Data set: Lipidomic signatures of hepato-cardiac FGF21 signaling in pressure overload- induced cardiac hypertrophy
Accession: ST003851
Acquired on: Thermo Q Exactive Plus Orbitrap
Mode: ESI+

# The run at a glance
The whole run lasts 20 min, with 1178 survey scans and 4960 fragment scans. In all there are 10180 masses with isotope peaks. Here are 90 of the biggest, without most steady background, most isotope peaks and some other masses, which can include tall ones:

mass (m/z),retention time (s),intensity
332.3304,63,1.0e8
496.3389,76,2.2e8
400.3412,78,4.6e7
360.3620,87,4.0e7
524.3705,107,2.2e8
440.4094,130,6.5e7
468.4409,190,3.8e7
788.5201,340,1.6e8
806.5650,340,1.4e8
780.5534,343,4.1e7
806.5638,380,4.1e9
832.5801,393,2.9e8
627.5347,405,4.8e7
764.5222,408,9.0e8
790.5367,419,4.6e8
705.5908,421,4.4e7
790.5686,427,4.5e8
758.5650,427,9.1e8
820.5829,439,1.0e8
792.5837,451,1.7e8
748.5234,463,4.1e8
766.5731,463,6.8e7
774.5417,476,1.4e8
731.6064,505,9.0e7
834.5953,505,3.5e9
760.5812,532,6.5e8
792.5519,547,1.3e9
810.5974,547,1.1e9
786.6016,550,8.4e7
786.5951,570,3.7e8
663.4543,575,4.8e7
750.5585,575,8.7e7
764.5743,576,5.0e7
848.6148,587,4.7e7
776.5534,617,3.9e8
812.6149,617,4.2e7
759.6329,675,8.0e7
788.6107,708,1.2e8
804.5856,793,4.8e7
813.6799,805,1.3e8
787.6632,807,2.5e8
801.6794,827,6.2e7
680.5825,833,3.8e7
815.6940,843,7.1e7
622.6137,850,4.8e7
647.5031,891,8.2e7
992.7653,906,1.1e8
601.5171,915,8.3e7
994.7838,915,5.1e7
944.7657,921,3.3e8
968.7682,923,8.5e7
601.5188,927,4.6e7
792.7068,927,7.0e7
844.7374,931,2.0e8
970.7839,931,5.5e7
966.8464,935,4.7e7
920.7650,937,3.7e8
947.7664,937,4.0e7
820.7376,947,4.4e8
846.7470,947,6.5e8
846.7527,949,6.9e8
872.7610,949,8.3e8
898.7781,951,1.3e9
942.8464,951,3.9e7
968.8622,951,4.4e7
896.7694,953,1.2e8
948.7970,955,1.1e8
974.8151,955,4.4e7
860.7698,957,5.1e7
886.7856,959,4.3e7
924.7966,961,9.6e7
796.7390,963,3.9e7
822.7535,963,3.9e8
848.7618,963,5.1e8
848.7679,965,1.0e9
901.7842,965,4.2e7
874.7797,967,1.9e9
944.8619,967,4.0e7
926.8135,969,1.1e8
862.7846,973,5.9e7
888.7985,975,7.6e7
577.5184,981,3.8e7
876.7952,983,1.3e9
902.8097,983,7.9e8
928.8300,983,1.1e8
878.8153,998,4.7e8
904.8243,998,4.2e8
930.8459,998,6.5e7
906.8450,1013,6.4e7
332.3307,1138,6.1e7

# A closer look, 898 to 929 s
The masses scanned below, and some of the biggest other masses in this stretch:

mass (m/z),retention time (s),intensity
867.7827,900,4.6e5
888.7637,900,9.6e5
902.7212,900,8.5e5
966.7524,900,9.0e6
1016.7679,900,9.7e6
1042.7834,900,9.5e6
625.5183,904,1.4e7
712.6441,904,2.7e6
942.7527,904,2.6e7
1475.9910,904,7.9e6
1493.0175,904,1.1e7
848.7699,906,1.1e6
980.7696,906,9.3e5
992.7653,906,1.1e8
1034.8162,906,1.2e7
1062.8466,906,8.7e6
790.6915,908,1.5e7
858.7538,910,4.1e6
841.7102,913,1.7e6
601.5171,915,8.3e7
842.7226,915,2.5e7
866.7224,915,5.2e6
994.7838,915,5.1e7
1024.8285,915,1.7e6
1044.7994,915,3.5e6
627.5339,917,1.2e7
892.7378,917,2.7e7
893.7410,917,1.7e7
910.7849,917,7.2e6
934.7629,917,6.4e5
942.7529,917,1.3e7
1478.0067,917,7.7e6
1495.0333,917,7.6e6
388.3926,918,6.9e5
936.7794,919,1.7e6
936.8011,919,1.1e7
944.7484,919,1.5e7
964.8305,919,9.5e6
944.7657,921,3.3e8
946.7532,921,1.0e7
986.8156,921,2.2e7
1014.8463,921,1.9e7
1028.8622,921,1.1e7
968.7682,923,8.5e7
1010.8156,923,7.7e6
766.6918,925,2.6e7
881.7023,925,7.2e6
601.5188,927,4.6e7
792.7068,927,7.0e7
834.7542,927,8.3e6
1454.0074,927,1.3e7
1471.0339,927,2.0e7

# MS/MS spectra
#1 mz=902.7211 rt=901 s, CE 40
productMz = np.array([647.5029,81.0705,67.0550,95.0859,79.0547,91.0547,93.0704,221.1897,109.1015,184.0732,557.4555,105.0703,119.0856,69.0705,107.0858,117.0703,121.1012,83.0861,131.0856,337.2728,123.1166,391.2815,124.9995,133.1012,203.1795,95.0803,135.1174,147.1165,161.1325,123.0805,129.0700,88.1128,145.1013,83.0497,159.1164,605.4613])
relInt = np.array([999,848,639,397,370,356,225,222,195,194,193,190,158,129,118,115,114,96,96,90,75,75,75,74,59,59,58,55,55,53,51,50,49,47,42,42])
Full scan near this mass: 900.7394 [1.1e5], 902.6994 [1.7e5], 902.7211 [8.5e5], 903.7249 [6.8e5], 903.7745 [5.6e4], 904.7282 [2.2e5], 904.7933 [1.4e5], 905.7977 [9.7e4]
triacylglycerol; TG 55:10; C58H92O6; [M+NH4]+.
Annotated peaks: 67.0550: C5H7+; 69.0705: C5H9+; 79.0547: C6H7+; 81.0705: C6H9+; 83.0497: C5H7O+; 83.0861: C6H11+; 88.1128: C5H14N+; 91.0547: C7H7+; 93.0704: C7H9+; 95.0859: C7H11+; 105.0703: C8H9+; 107.0858: C8H11+; 109.1015: C8H13+; 117.0703: C9H9+; 119.0856: C9H11+; 121.1012: C9H13+; 123.0805: C8H11O+; 123.1166: C9H15+; 129.0700: C10H9+; 131.0856: C10H11+; 133.1012: C10H13+; 135.1174: C10H15+; 145.1013: C11H13+; 147.1165: C11H15+; 159.1164: C12H15+; 161.1325: C12H17+; 203.1795: C15H23+; 221.1897: C15H25O+; 337.2728: C21H37O3+; 557.4555: C36H61O4+; 605.4613: C40H61O4+; 647.5029: C43H67O4+

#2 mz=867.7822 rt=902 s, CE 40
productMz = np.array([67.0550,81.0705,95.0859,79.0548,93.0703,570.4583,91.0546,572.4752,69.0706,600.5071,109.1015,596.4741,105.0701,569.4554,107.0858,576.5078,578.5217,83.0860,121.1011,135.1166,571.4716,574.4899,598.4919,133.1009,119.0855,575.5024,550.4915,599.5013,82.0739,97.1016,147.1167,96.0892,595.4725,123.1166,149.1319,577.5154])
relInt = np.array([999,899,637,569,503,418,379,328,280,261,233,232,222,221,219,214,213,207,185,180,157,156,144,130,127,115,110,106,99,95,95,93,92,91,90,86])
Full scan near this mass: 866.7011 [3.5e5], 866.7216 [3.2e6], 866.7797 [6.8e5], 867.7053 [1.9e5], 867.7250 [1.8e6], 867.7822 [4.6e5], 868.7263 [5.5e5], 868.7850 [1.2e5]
Ion formula probably C53H104NO7+. The spectrum may be mixed.

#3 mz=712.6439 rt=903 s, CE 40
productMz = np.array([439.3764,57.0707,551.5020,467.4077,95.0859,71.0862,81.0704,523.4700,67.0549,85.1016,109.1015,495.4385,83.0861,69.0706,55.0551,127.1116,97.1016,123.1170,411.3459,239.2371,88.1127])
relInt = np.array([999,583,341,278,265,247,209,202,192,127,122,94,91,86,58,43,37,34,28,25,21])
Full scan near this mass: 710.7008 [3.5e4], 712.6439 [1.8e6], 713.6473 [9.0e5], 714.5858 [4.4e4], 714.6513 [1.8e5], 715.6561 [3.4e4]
Lipid: TG 40:0 (C43H82O6, [M+NH4]+).
Annotated peaks: 55.0551: C4H7+; 57.0707: C4H9+; 67.0549: C5H7+; 69.0706: C5H9+; 71.0862: C5H11+; 81.0704: C6H9+; 83.0861: C6H11+; 85.1016: C6H13+; 95.0859: C7H11+; 109.1015: C8H13+; 127.1116: C8H15O+; 551.5020: C35H67O4+

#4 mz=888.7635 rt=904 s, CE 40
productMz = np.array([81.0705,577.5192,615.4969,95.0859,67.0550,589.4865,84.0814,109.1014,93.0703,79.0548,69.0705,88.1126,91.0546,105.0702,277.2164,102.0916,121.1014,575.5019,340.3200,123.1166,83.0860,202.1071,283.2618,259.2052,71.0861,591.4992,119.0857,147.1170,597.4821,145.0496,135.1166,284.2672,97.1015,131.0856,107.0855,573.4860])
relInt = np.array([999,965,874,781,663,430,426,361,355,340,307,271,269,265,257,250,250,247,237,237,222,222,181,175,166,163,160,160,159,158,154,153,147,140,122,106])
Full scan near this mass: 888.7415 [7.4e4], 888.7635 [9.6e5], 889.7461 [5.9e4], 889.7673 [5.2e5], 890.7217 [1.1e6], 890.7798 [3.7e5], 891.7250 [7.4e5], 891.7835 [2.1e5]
The ion is C55H102NO7+. Estimated probability 0.93.
Annotated peaks: 67.0550: C5H7+; 69.0705: C5H9+; 71.0861: C5H11+; 79.0548: C6H7+; 81.0705: C6H9+; 83.0860: C6H11+; 91.0546: C7H7+; 93.0703: C7H9+; 95.0859: C7H11+; 97.1015: C7H13+; 105.0702: C8H9+; 107.0855: C8H11+; 109.1014: C8H13+; 119.0857: C9H11+; 121.1014: C9H13+; 123.1166: C9H15+; 131.0856: C10H11+; 135.1166: C10H15+; 145.0496: C6H9O4+; 147.1170: C11H15+; 202.1071: C9H16NO4+; 259.2052: C18H27O+; 277.2164: C18H29O2+; 340.3200: C21H42NO2+; 573.4860: C37H65O4+; 575.5019: C37H67O4+; 577.5192: C37H69O4+; 589.4865: C37H65O5+; 591.4992: C37H67O5+; 615.4969: C39H67O5+

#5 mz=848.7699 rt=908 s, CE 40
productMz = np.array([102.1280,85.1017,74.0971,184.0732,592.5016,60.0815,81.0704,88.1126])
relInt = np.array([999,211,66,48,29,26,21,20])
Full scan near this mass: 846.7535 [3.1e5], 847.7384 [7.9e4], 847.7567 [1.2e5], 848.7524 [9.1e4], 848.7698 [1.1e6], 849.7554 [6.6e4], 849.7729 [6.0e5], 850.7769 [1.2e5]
The ion is C53H102NO6+. Estimated probability 0.95. Class: Glycerolipids.
Annotated peaks: 85.1017: C6H13+

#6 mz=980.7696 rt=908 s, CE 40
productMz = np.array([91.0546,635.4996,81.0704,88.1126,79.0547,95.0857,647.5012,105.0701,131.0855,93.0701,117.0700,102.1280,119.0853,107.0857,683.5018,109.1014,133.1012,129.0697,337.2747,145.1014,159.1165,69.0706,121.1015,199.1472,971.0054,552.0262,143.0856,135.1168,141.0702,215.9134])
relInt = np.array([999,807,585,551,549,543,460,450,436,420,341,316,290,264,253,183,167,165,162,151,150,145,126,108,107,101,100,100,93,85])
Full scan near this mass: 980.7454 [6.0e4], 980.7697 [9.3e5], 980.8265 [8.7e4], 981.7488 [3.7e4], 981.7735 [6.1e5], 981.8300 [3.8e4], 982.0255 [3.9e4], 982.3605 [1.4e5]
The ion is C64H102NO6+. Estimated probability 1.00.
Annotated peaks: 69.0706: C5H9+; 79.0547: C6H7+; 81.0704: C6H9+; 91.0546: C7H7+; 93.0701: C7H9+; 95.0857: C7H11+; 105.0701: C8H9+; 107.0857: C8H11+; 109.1014: C8H13+; 117.0700: C9H9+; 119.0853: C9H11+; 121.1015: C9H13+; 129.0697: C10H9+; 131.0855: C10H11+; 133.1012: C10H13+; 135.1168: C10H15+; 141.0702: C11H9+; 143.0856: C11H11+; 145.1014: C11H13+; 159.1165: C12H15+; 337.2747: C21H37O3+; 683.5018: C46H67O4+

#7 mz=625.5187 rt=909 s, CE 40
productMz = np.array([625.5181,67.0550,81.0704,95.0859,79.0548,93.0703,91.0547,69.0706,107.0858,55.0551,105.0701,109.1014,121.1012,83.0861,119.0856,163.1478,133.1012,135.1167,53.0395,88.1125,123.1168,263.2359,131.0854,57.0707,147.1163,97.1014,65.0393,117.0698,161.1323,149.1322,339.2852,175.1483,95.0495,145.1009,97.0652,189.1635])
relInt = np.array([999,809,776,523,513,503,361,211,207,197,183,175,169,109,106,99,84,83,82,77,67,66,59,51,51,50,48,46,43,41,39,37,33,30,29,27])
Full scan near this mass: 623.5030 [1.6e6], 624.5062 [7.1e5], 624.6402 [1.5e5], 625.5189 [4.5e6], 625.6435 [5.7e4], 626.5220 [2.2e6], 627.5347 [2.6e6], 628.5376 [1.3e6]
The ion is C41H69O4+. Estimated probability 0.99.
Annotated peaks: 53.0395: C4H5+; 55.0551: C4H7+; 57.0707: C4H9+; 65.0393: C5H5+; 67.0550: C5H7+; 69.0706: C5H9+; 79.0548: C6H7+; 81.0704: C6H9+; 83.0861: C6H11+; 91.0547: C7H7+; 93.0703: C7H9+; 95.0495: C6H7O+; 95.0859: C7H11+; 97.1014: C7H13+; 105.0701: C8H9+; 107.0858: C8H11+; 109.1014: C8H13+; 117.0698: C9H9+; 119.0856: C9H11+; 121.1012: C9H13+; 123.1168: C9H15+; 131.0854: C10H11+; 133.1012: C10H13+; 135.1167: C10H15+; 149.1322: C11H17+; 161.1323: C12H17+; 163.1478: C12H19+; 175.1483: C13H19+; 625.5181: C41H69O4+ (precursor)

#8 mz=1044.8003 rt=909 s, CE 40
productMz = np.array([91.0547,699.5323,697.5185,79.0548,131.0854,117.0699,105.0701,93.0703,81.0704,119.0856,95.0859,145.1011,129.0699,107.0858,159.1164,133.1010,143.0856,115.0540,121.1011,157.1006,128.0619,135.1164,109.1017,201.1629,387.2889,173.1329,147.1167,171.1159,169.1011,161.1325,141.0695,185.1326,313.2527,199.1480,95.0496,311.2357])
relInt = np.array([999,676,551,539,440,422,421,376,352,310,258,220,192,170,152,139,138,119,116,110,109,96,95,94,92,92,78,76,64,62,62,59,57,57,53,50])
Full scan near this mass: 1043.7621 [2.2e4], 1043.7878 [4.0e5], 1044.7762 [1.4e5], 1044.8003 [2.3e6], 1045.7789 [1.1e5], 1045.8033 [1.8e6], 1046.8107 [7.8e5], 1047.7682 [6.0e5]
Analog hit: TG 62:15 | [M+NH4]+ | delta +54.0470 | +C4H6. That gives C69H102O6 ([M+NH4]+). The formula is firmer than the structure.
Annotated peaks: 91.0547: C7H7+; 93.0703: C7H9+; 95.0496: C6H7O+; 95.0859: C7H11+; 105.0701: C8H9+; 107.0858: C8H11+; 109.1017: C8H13+; 115.0540: C9H7+; 117.0699: C9H9+; 119.0856: C9H11+; 121.1011: C9H13+; 128.0619: C10H8+•; 129.0699: C10H9+; 131.0854: C10H11+; 133.1010: C10H13+; 135.1164: C10H15+; 141.0695: C11H9+; 143.0856: C11H11+; 145.1011: C11H13+; 147.1167: C11H15+; 159.1164: C12H15+; 161.1325: C12H17+; 169.1011: C13H13+; 173.1329: C13H17+; 185.1326: C14H17+; 199.1480: C15H19+

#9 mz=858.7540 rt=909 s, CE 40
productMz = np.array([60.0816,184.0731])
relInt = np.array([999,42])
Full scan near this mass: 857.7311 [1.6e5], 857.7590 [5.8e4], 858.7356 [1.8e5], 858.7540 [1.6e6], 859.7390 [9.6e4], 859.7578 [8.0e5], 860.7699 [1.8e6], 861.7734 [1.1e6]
Ion formula probably C54H100NO6+. This spectrum alone may not be enough to confirm it. Estimated probability 0.78.

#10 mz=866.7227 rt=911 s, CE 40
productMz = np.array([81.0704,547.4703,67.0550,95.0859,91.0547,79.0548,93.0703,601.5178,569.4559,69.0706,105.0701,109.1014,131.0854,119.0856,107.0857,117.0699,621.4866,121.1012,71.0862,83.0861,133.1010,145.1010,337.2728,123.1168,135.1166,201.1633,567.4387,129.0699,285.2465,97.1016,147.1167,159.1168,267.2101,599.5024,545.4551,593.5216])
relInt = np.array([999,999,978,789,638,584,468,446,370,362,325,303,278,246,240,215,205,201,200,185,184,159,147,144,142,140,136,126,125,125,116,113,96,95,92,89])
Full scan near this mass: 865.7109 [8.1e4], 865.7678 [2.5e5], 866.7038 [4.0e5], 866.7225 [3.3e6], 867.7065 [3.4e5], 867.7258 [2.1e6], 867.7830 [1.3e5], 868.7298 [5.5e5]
Ion formula probably C53H97NNaO6+. This ion alone may not settle the call. Estimated probability 0.85.
Annotated peaks: 67.0550: C5H7+; 69.0706: C5H9+; 71.0862: C5H11+; 79.0548: C6H7+; 81.0704: C6H9+; 83.0861: C6H11+; 91.0547: C7H7+; 93.0703: C7H9+; 95.0859: C7H11+; 97.1016: C7H13+; 105.0701: C8H9+; 107.0857: C8H11+; 109.1014: C8H13+; 117.0699: C9H9+; 119.0856: C9H11+; 121.1012: C9H13+; 123.1168: C9H15+; 129.0699: C10H9+; 131.0854: C10H11+; 133.1010: C10H13+; 135.1166: C10H15+; 145.1010: C11H13+; 147.1167: C11H15+; 159.1168: C12H15+; 201.1633: C15H21+; 285.2465: C20H31N+•; 547.4703: C33H64NaO4+; 567.4387: C35H60NaO4+; 621.4866: C39H66NaO4+

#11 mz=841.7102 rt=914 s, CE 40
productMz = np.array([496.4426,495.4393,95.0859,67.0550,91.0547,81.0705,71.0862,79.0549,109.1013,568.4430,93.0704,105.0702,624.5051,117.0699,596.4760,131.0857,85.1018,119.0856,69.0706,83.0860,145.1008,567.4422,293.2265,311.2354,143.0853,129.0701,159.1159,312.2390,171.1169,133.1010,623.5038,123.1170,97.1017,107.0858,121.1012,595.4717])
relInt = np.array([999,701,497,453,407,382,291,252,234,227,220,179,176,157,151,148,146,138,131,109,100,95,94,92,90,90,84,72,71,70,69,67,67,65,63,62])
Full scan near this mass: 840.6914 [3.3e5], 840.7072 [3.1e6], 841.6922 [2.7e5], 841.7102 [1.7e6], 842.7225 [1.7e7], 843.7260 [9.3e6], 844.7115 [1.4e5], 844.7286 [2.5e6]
The ion is C53H94NO6+. What was isolated is the M+1 isotope of that ion. Estimated probability 0.96.

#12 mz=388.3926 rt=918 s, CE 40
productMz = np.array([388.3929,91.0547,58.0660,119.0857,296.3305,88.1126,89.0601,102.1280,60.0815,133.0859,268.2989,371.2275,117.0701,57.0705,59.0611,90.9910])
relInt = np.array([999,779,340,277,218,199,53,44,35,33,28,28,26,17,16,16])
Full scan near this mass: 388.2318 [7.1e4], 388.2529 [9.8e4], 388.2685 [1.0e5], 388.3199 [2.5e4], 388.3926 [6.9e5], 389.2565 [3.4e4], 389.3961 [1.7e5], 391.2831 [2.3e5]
[M]+ of C27H50N; probably N-Benzyldimethylstearyl ammonium, CCCCCCCCCCCCCCCCCC[N+](C)(C)Cc1ccccc1 or a near isomer. Estimated probability 0.80.
Annotated peaks: 58.0660: C3H8N+; 60.0815: C3H10N+; 88.1126: C5H14N+; 91.0547: C7H7+; 102.1280: C6H16N+; 119.0857: C9H11+; 296.3305: C20H42N+ (loss of C7H8); 388.3929: C27H50N+ (precursor)

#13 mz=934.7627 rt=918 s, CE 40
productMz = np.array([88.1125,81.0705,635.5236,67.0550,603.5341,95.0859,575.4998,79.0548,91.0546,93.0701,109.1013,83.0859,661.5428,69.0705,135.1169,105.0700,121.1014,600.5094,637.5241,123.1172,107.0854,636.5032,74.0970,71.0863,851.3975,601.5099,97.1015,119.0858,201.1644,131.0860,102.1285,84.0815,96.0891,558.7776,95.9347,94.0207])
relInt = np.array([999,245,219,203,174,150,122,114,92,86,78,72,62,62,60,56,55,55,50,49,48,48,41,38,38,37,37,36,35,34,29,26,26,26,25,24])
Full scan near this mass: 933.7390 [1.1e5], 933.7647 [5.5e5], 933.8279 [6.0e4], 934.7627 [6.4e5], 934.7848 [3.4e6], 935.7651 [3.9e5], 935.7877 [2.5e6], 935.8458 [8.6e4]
By mass alone: 135.1169 C10H15+, 121.1014 C9H13+, 109.1013 C8H13+, 105.0700 C8H9+, 95.0859 C7H11+, 93.0701 C7H9+, 91.0546 C7H7+, 88.1125 C5H14N+, 83.0859 C6H11+, 81.0705 C6H9+, 79.0548 C6H7+, 69.0705 C5H9+, 67.0550 C5H7+. The spectrum may be mixed.

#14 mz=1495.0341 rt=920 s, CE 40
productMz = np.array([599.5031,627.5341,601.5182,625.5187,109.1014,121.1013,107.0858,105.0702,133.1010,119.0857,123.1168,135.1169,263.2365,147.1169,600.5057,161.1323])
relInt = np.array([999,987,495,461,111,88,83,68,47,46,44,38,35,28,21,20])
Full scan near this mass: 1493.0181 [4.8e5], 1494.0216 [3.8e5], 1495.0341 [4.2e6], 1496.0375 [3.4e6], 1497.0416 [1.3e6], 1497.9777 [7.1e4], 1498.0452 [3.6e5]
Ion formula probably C83H150NO17P2+. Much of the strong signal is not assigned to this ion.

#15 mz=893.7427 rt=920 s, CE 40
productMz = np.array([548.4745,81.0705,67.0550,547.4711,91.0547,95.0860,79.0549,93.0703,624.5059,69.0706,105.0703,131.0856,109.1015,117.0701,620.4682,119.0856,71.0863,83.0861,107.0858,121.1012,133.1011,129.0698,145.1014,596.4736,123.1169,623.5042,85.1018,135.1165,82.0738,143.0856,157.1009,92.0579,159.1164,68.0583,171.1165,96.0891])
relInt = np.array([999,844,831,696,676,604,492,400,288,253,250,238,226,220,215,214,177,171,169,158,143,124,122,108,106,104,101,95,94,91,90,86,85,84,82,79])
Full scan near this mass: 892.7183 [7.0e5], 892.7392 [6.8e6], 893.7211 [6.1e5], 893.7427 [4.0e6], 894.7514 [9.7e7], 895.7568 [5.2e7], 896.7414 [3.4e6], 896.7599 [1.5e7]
The ion is C57H98NO6+. What was isolated is the M+1 isotope of that ion. Estimated probability 0.98.

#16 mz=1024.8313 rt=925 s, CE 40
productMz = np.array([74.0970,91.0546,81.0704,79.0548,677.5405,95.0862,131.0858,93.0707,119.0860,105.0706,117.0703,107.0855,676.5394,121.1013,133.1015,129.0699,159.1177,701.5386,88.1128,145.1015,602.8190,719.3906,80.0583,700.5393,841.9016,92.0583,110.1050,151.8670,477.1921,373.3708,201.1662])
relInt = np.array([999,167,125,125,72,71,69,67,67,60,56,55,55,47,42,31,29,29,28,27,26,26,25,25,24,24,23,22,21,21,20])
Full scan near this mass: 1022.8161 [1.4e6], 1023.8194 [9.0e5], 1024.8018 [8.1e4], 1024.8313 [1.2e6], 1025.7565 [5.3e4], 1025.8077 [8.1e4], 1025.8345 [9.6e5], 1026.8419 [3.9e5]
Ion formula probably C67H110NO6+. Estimated probability 0.85.
Annotated peaks: 79.0548: C6H7+; 81.0704: C6H9+; 91.0546: C7H7+; 93.0707: C7H9+; 95.0862: C7H11+; 105.0706: C8H9+; 107.0855: C8H11+; 117.0703: C9H9+; 119.0860: C9H11+; 121.1013: C9H13+; 131.0858: C10H11+; 133.1015: C10H13+

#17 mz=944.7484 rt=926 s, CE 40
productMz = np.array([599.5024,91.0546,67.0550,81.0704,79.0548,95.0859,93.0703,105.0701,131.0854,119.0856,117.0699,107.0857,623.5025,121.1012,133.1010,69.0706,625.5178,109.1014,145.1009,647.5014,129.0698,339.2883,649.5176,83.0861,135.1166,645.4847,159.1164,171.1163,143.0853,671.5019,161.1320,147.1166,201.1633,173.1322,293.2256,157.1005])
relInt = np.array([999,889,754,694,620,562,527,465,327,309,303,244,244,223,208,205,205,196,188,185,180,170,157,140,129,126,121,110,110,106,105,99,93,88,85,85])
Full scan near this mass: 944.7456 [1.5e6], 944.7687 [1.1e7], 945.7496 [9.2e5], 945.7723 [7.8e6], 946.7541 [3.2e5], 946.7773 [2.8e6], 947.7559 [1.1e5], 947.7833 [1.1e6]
By mass alone: 173.1322 C13H17+, 159.1164 C12H15+, 147.1166 C11H15+, 145.1009 C11H13+, 143.0853 C11H11+, 135.1166 C10H15+, 133.1010 C10H13+, 131.0854 C10H11+, 129.0698 C10H9+, 121.1012 C9H13+, 119.0856 C9H11+, 117.0699 C9H9+, 109.1014 C8H13+, 107.0857 C8H11+, 105.0701 C8H9+, 95.0859 C7H11+, 93.0703 C7H9+, 91.0546 C7H7+, 83.0861 C6H11+, 81.0704 C6H9+, 79.0548 C6H7+, 69.0706 C5H9+, 67.0550 C5H7+. The spectrum may be mixed.

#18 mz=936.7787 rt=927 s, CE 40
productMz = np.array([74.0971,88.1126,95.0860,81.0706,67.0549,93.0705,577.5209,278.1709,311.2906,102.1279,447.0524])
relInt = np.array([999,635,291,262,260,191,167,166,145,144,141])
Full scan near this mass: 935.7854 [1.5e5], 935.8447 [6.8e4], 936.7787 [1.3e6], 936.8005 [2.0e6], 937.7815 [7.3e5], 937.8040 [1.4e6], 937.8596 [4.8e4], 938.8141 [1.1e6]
Ion formula probably C60H104NO6+. What was isolated is the M+2 isotope of that ion. Estimated probability 0.67. The spectrum may be mixed.

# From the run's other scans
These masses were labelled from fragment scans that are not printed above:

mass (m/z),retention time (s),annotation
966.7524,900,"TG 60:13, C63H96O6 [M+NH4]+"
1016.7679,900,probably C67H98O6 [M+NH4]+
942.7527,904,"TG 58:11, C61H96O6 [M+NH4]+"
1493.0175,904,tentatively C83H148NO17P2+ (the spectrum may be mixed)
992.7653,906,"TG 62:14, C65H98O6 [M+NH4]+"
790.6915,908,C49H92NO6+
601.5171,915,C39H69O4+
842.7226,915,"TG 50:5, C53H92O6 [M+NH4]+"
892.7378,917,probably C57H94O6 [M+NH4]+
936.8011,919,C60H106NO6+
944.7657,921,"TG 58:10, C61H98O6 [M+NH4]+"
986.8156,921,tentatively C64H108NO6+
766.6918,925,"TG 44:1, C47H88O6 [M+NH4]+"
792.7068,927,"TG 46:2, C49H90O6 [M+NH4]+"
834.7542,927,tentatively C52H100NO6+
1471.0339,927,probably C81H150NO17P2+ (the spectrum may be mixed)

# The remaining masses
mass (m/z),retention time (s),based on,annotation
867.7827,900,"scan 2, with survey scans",probably an isotope peak of 866.7800
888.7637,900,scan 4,C55H102NO7+
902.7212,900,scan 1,"TG 55:10, C58H92O6 [M+NH4]+"
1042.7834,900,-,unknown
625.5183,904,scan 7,C41H69O4+
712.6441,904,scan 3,"TG 40:0, C43H82O6 [M+NH4]+"
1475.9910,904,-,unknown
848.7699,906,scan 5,C53H102NO6+
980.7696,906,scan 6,C64H102NO6+
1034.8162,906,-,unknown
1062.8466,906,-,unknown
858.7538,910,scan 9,tentatively C54H100NO6+
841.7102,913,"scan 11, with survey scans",probably an isotope peak of 840.7070
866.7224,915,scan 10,tentatively C53H97NNaO6+
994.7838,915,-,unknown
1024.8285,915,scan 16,tentatively C67H110NO6+
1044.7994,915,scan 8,probably C69H102O6 [M+NH4]+
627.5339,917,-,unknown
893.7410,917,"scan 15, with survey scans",probably an isotope peak of 892.7378
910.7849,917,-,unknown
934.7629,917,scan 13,unknown
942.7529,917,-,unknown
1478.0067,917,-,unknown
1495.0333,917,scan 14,tentatively C83H150NO17P2+ (the spectrum may be mixed)
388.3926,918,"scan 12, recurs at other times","likely N-Benzyldimethylstearyl ammonium or an isomer, C27H50N [M]+, usually a lab contaminant (perhaps background, or a peak's tail)"
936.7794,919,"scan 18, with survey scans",probably an isotope peak of 934.7847
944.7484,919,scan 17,unknown
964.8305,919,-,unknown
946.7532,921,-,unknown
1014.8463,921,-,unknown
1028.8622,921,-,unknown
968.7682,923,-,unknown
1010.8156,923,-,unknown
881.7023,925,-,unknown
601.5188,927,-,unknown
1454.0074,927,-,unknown